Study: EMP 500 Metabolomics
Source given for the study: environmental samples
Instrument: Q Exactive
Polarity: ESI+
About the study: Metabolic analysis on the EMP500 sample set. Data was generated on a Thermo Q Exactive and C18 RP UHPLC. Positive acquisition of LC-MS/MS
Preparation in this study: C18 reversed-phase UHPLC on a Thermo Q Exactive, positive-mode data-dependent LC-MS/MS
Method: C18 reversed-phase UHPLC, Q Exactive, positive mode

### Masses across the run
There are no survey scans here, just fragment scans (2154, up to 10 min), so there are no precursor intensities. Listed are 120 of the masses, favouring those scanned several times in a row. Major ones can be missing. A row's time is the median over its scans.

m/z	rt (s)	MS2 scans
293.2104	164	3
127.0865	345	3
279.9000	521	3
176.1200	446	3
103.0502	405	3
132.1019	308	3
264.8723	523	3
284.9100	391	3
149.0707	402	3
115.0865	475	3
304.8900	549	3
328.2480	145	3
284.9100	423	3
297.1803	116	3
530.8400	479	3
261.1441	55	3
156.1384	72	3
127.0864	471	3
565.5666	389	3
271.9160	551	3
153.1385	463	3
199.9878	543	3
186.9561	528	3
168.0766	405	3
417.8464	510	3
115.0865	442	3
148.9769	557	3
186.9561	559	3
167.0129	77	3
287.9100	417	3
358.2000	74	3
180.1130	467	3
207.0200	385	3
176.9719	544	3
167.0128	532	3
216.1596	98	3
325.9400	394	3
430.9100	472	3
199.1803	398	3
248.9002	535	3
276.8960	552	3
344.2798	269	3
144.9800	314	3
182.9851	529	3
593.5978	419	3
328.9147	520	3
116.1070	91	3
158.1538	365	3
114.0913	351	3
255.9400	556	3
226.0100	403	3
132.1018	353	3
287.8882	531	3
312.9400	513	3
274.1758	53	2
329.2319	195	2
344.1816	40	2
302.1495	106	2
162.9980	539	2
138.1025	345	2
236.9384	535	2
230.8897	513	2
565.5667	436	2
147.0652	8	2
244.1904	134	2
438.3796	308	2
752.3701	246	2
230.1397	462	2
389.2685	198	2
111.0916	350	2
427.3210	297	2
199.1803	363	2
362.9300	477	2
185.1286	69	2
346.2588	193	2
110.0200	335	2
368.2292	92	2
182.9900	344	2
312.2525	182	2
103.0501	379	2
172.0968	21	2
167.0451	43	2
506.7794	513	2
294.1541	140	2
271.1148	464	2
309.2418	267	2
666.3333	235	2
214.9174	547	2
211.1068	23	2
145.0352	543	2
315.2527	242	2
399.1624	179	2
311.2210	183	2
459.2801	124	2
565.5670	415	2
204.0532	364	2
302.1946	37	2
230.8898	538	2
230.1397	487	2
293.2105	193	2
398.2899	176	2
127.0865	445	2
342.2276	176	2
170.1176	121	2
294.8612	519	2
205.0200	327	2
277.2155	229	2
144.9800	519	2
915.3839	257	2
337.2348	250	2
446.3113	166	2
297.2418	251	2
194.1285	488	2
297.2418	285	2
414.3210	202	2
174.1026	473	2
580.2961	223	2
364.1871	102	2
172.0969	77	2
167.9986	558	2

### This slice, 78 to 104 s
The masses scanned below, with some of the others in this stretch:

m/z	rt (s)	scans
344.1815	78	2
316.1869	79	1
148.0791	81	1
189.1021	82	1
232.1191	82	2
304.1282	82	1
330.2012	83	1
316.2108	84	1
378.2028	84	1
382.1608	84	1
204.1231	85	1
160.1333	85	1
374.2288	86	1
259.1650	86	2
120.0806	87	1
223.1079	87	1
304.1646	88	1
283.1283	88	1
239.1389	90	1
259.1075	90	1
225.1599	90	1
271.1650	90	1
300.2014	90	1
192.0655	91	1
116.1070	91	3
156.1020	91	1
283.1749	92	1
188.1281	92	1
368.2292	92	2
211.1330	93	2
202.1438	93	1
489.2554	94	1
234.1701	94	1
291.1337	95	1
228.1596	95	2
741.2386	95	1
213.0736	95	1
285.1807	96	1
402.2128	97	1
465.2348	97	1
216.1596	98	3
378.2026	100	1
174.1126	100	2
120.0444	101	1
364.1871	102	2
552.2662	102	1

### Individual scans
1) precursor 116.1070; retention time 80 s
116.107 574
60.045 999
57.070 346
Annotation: Ion formula C6H14NO+; adduct and structure open. Confidence 1.00. Likely class: Carboxylic acids and derivatives.
Peaks: 116.107 C6H14NO+ (precursor); 60.045 C2H6NO+; 57.070 C4H9+

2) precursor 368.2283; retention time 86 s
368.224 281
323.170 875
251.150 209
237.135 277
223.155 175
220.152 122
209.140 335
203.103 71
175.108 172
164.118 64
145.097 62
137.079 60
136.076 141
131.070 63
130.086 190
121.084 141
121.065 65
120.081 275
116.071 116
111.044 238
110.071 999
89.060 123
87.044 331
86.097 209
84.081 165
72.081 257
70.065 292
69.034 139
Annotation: [M+H]+ of C17H29N5O4; a weak lead is CC(C)CC(N)C(=O)NC(Cc1cnc[nH]1)C(=O)NC(C(=O)O)C(C)C or something close to it. Confidence 0.51.
Peaks: 251.150 C12H19N4O2+; 237.135 C11H17N4O2+; 223.155 C11H19N4O+; 209.140 C10H17N4O+; 203.103 C8H15N2O4+; 175.108 C7H15N2O3+; 164.118 C9H14N3+; 145.097 C6H13N2O2+; 136.076 C8H10NO+; 131.070 C6H11O3+; 130.086 C6H12NO2+; 121.065 C8H9O+; 120.081 C8H10N+; 116.071 C5H10NO2+; 111.044 C6H7O2+; 110.071 C5H8N3+; 87.044 C4H7O2+; 86.097 C5H12N+; 84.081 C5H10N+; 72.081 C4H10N+; 70.065 C4H8N+; 69.034 C4H5O+

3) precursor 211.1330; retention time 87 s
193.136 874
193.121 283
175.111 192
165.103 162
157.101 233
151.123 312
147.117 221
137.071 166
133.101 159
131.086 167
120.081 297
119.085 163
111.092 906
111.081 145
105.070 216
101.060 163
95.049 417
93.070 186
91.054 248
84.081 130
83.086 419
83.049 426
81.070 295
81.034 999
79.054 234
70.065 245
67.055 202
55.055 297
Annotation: Mass differences fit 3 H2O to 157.101, CH2O2 + H2O to 147.117. Fragments with one fitting formula: 165.103 C9H13N2O+, 151.123 C9H15N2+, 147.117 C11H15+, 133.101 C10H13+, 119.085 C9H11+, 111.081 C7H11O+, 105.070 C8H9+, 101.060 C5H9O2+, 95.049 C6H7O+, 93.070 C7H9+, 91.054 C7H7+, 83.086 C6H11+, 83.049 C5H7O+, 81.070 C6H9+, 81.034 C5H5O+, 79.054 C6H7+, 67.055 C5H7+, 55.055 C4H7+. No formula scored well. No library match.

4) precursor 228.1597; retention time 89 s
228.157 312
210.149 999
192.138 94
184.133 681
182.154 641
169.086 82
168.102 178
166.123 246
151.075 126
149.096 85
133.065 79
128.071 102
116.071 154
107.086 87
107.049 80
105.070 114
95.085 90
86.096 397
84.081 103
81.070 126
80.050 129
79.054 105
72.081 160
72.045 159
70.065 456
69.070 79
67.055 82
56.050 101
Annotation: Ion formula C12H22NO3+; adduct and structure open. Confidence 0.98.
Peaks: 228.157 C12H22NO3+ (precursor); 210.149 C12H20NO2+; 192.138 C12H18NO+; 184.133 C10H18NO2+; 182.154 C11H20NO+; 169.086 C9H13O3+; 168.102 C9H14NO2+; 166.123 C10H16NO+; 151.075 C9H11O2+; 149.096 C10H13O+; 133.065 C9H9O+; 128.071 C6H10NO2+; 116.071 C5H10NO2+; 107.086 C8H11+; 107.049 C7H7O+; 105.070 C8H9+; 95.085 C7H11+; 86.096 C5H12N+; 84.081 C5H10N+; 81.070 C6H9+; 80.050 C5H6N+; 79.054 C6H7+; 72.081 C4H10N+; 72.045 C3H6NO+; 70.065 C4H8N+; 69.070 C5H9+; 67.055 C5H7+; 56.050 C3H6N+

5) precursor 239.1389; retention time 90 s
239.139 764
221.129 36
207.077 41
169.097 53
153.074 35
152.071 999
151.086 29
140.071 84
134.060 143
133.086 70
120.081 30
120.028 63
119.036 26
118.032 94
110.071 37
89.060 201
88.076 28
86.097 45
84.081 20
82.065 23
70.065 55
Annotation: Likely formula C12H18N2O3 ([M+H]+, ion C12H19N2O3+). Confidence 0.95. Likely class: Pyridines and derivatives.
Peaks: 239.139 C12H19N2O3+ (precursor); 169.097 C8H13N2O2+; 152.071 C8H10NO2+; 140.071 C7H10NO2+; 134.060 C8H8NO+; 86.097 C5H12N+; 70.065 C4H8N+
Ranked candidates for C12H18N2O3 [M+H]+: CCCC(=O)NCc1c(CO)cnc(C)c1O (in silico) 7%; Cc1ncc(CO)c(CNC(=O)C(C)C)c1O 5%; something else 88%

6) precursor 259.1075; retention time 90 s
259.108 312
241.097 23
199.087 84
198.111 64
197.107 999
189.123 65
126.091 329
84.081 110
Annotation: Tentative composition C14H15N2O3+. Confidence 0.83.
Peaks: 259.108 C14H15N2O3+ (precursor); 199.087 C12H11N2O+; 197.107 C13H13N2+; 84.081 C5H10N+

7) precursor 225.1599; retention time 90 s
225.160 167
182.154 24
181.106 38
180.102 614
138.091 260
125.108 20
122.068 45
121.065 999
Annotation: Ion formula C12H21N2O2+; adduct and structure open. Confidence 1.00. Likely class: Phenols.
Peaks: 225.160 C12H21N2O2+ (precursor); 180.102 C10H14NO2+; 138.091 C8H12NO+; 121.065 C8H9O+

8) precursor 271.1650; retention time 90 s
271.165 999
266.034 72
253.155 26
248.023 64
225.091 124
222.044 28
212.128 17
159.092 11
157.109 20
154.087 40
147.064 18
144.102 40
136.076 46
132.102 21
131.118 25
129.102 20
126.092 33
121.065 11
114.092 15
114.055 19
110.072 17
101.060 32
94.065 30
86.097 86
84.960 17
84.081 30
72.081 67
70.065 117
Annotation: Tentative composition C13H23N2O4+. This spectrum alone may not be enough to confirm it. Confidence 0.56.
Peaks: 271.165 C13H23N2O4+ (precursor); 253.155 C13H21N2O3+; 212.128 C11H18NO3+; 159.092 C10H11N2+; 154.087 C8H12NO2+; 144.102 C7H14NO2+; 136.076 C8H10NO+; 132.102 C6H14NO2+; 131.118 C6H15N2O+; 129.102 C6H13N2O+; 126.092 C7H12NO+; 121.065 C8H9O+; 114.092 C6H12NO+; 114.055 C5H8NO2+; 101.060 C5H9O2+; 94.065 C6H8N+; 86.097 C5H12N+; 84.081 C5H10N+; 72.081 C4H10N+; 70.065 C4H8N+

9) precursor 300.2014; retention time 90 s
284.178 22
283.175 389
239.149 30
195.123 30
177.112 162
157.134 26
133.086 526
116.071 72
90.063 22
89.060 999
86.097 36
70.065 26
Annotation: Best structure, with high confidence: Hexaethylene glycol, OCCOCCOCCOCCOCCOCCO (C12H26O7, [M+NH4]+). Confidence 0.94. Likely class: Organooxygen compounds.
Peaks: 283.175 C12H27O7+; 133.086 C6H13O3+ from *CCOCCOCCO; 89.060 C4H9O2+ from *CCOCCO
Ranked candidates for C12H26O7 [M+NH4]+: Hexaethylene glycol, OCCOCCOCCOCCOCCOCCO 94%; something else 6%

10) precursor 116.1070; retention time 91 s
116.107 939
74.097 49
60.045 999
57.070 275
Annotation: Ion formula C6H14NO+; adduct and structure open. Confidence 1.00. Likely class: Carboxylic acids and derivatives.
Peaks: 116.107 C6H14NO+ (precursor); 74.097 C4H12N+; 60.045 C2H6NO+; 57.070 C4H9+

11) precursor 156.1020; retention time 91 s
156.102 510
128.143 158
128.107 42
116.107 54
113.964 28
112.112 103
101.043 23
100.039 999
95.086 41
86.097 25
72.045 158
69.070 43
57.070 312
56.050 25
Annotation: Ion formula C8H14NO2+; adduct and structure open. Confidence 0.99.
Peaks: 156.102 C8H14NO2+ (precursor); 128.107 C7H14NO+; 112.112 C7H14N+; 100.039 C4H6NO2+; 95.086 C7H11+; 72.045 C3H6NO+; 69.070 C5H9+; 57.070 C4H9+

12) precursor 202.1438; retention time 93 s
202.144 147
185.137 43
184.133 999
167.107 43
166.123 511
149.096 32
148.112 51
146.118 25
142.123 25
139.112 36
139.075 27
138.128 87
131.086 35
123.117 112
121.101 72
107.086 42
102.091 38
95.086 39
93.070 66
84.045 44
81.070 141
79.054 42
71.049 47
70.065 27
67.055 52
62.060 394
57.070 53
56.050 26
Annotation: Likely formula C10H19NO3 ([M+H]+, ion C10H20NO3+). Confidence 0.79.
Peaks: 202.144 C10H20NO3+ (precursor); 184.133 C10H18NO2+; 167.107 C10H15O2+; 166.123 C10H16NO+; 148.112 C10H14N+; 138.128 C9H16N+; 123.117 C9H15+; 121.101 C9H13+; 107.086 C8H11+; 93.070 C7H9+; 84.045 C4H6NO+; 81.070 C6H9+; 79.054 C6H7+; 71.049 C4H7O+; 67.055 C5H7+; 62.060 C2H8NO+; 57.070 C4H9+
Ranked candidates for C10H19NO3 [M+H]+: 10-amino-9-oxodecanoic acid, NCC(=O)CCCCCCCC(=O)O 10%; something else 90%

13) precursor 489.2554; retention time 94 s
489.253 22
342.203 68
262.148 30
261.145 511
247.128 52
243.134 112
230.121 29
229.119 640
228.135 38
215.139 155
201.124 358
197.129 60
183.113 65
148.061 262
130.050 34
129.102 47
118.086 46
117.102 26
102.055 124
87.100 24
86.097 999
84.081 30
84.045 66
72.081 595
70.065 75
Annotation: Likely formula C21H36N4O9 ([M+H]+, ion C21H37N4O9+). Confidence 0.97. Likely class: Polypeptides.
Peaks: 489.253 C21H37N4O9+ (precursor); 342.203 C16H28N3O5+; 261.145 C11H21N2O5+; 247.128 C10H19N2O5+; 243.134 C11H19N2O4+; 229.119 C10H17N2O4+; 215.139 C10H19N2O3+; 201.124 C9H17N2O3+; 197.129 C10H17N2O2+; 183.113 C9H15N2O2+; 148.061 C5H10NO4+; 129.102 C6H13N2O+; 118.086 C5H12NO2+; 102.055 C4H8NO2+; 86.097 C5H12N+; 84.045 C4H6NO+; 72.081 C4H10N+; 70.065 C4H8N+

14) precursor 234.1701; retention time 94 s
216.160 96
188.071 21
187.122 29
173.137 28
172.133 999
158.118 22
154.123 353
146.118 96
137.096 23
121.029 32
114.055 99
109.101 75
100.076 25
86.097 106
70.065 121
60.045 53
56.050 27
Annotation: Ion formula C11H24NO4+; adduct and structure open. Confidence 0.99.
Peaks: 216.160 C11H22NO3+; 172.133 C9H18NO2+; 154.123 C9H16NO+; 146.118 C7H16NO2+; 114.055 C5H8NO2+; 109.101 C8H13+; 86.097 C5H12N+; 70.065 C4H8N+; 60.045 C2H6NO+

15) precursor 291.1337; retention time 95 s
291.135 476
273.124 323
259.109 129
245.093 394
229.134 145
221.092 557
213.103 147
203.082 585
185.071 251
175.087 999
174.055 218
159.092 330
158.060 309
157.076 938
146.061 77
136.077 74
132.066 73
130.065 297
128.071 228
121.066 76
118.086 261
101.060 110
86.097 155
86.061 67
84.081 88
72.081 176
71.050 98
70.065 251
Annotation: Likely formula C15H18N2O4 ([M+H]+, ion C15H19N2O4+). Confidence 0.93.
Peaks: 291.135 C15H19N2O4+ (precursor); 273.124 C15H17N2O3+; 259.109 C14H15N2O3+; 245.093 C13H13N2O3+; 229.134 C14H17N2O+; 221.092 C11H13N2O3+; 213.103 C13H13N2O+; 203.082 C11H11N2O2+; 185.071 C11H9N2O+; 175.087 C10H11N2O+; 174.055 C10H8NO2+; 159.092 C10H11N2+; 158.060 C10H8NO+; 157.076 C10H9N2+; 146.061 C9H8NO+; 136.077 C8H10NO+; 132.066 C5H10NO3+; 130.065 C9H8N+; 128.071 C6H10NO2+; 121.066 C8H9O+; 118.086 C5H12NO2+; 101.060 C5H9O2+; 86.097 C5H12N+; 86.061 C4H8NO+; 84.081 C5H10N+; 72.081 C4H10N+; 71.050 C4H7O+; 70.065 C4H8N+
Ranked candidates for C15H18N2O4 [M+H]+: 2-(butanoylamino)-3-(5-hydroxy-1H-indol-3-yl)propanoic acid, CCCC(=O)NC(Cc1c[nH]c2ccc(O)cc12)C(=O)O 45%; 2-(butanoylamino)-3-hydroxy-3-(1H-indol-3-yl)propanoic acid, CCCC(=O)NC(C(=O)O)C(O)c1c[nH]c2ccccc12 23%; something else 32%

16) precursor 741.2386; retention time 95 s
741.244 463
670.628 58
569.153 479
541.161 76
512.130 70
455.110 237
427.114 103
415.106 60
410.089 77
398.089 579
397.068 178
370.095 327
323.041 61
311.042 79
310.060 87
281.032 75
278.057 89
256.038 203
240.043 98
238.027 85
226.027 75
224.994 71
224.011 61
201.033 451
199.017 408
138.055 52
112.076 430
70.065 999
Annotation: Fragments with one fitting formula: 138.055 C7H8NO2+, 112.076 C6H10NO+, 70.065 C4H8N+. No formula scored well. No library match.

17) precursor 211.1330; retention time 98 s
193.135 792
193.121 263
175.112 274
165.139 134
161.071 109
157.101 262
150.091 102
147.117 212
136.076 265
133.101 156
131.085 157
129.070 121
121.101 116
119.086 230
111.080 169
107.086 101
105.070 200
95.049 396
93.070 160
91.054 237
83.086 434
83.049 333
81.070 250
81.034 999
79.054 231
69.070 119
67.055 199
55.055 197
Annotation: Ion formula C12H19O3+; adduct and structure open. Confidence 1.00.
Peaks: 193.121 C12H17O2+; 175.112 C12H15O+; 157.101 C12H13+; 147.117 C11H15+; 133.101 C10H13+; 131.085 C10H11+; 129.070 C10H9+; 121.101 C9H13+; 119.086 C9H11+; 111.080 C7H11O+; 107.086 C8H11+; 105.070 C8H9+; 95.049 C6H7O+; 93.070 C7H9+; 91.054 C7H7+; 83.086 C6H11+; 83.049 C5H7O+; 81.070 C6H9+; 81.034 C5H5O+; 79.054 C6H7+; 69.070 C5H9+; 67.055 C5H7+; 55.055 C4H7+
Ranked candidates for C12H18O3 [M+H]+: 2-furan-octanoic acid, O=C(O)CCCCCCCc1ccco1 47%; something else 53%

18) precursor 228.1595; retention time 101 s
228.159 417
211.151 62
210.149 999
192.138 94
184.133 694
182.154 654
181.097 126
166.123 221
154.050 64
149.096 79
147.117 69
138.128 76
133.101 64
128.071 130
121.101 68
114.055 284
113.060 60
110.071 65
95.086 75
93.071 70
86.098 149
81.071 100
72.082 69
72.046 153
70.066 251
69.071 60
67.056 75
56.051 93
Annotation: Ion formula C12H22NO3+; adduct and structure open. Confidence 0.98.
Peaks: 228.159 C12H22NO3+ (precursor); 210.149 C12H20NO2+; 192.138 C12H18NO+; 184.133 C10H18NO2+; 182.154 C11H20NO+; 166.123 C10H16NO+; 149.096 C10H13O+; 147.117 C11H15+; 138.128 C9H16N+; 133.101 C10H13+; 128.071 C6H10NO2+; 121.101 C9H13+; 114.055 C5H8NO2+; 113.060 C6H9O2+; 95.086 C7H11+

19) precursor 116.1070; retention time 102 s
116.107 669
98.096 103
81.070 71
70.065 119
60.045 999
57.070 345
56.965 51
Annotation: Ion formula C6H14NO+; adduct and structure open. Confidence 1.00. Likely class: Carboxylic acids and derivatives.
Peaks: 116.107 C6H14NO+ (precursor); 98.096 C6H12N+; 81.070 C6H9+; 70.065 C4H8N+; 60.045 C2H6NO+; 57.070 C4H9+

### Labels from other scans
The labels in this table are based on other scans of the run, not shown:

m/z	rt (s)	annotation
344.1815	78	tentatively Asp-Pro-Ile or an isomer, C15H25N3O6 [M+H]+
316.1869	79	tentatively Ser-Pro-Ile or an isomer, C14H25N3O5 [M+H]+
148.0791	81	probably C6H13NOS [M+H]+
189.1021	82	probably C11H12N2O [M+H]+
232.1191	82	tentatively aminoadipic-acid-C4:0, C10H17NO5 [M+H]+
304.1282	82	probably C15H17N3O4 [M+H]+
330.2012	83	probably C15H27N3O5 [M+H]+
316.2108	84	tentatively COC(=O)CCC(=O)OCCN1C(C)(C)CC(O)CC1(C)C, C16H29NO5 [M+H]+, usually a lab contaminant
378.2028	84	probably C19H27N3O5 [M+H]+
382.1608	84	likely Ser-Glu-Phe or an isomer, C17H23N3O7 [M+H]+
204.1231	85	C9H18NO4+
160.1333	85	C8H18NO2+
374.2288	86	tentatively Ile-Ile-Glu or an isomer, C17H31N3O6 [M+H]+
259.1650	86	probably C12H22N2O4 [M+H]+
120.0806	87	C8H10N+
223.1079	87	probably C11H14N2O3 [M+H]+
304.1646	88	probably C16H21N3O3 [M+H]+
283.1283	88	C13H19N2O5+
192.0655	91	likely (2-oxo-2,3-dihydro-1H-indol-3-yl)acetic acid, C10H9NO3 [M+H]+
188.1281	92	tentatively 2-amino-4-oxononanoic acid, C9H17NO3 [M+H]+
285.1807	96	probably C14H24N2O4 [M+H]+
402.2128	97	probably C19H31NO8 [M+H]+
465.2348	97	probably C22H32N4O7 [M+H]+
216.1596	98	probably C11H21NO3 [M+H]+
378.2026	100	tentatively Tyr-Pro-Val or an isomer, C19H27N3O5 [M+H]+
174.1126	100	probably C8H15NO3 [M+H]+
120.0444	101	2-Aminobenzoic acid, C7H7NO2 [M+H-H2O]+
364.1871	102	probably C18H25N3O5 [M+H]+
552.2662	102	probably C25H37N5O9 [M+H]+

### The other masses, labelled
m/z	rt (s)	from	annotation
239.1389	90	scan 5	probably C12H18N2O3 [M+H]+
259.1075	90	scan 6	tentatively C14H15N2O3+
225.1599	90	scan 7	C12H21N2O2+
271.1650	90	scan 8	tentatively C13H23N2O4+
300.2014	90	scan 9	Hexaethylene glycol, C12H26O7 [M+NH4]+, usually a lab contaminant
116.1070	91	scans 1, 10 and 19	C6H14NO+
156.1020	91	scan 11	C8H14NO2+
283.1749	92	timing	probably [M+H]+ of the molecule that gives 300.2014 (Hexaethylene glycol), usually a lab contaminant
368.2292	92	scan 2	tentatively CC(C)CC(N)C(=O)NC(Cc1cnc[nH]1)C(=O)NC(C(=O)O)C(C)C or an isomer, C17H29N5O4 [M+H]+
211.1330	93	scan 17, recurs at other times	C12H19O3+ (perhaps background, or a peak's tail)
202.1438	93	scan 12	probably C10H19NO3 [M+H]+
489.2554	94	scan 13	probably C21H36N4O9 [M+H]+
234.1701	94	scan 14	C11H24NO4+
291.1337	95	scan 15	probably C15H18N2O4 [M+H]+
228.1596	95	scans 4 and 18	C12H22NO3+
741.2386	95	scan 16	no label
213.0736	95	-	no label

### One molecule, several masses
- At 90 s, 2 masses probably come from one molecule, Hexaethylene glycol (C12H26O7), usually a lab contaminant: 300.2014 [M+NH4]+ and 283.1749 [M+H]+.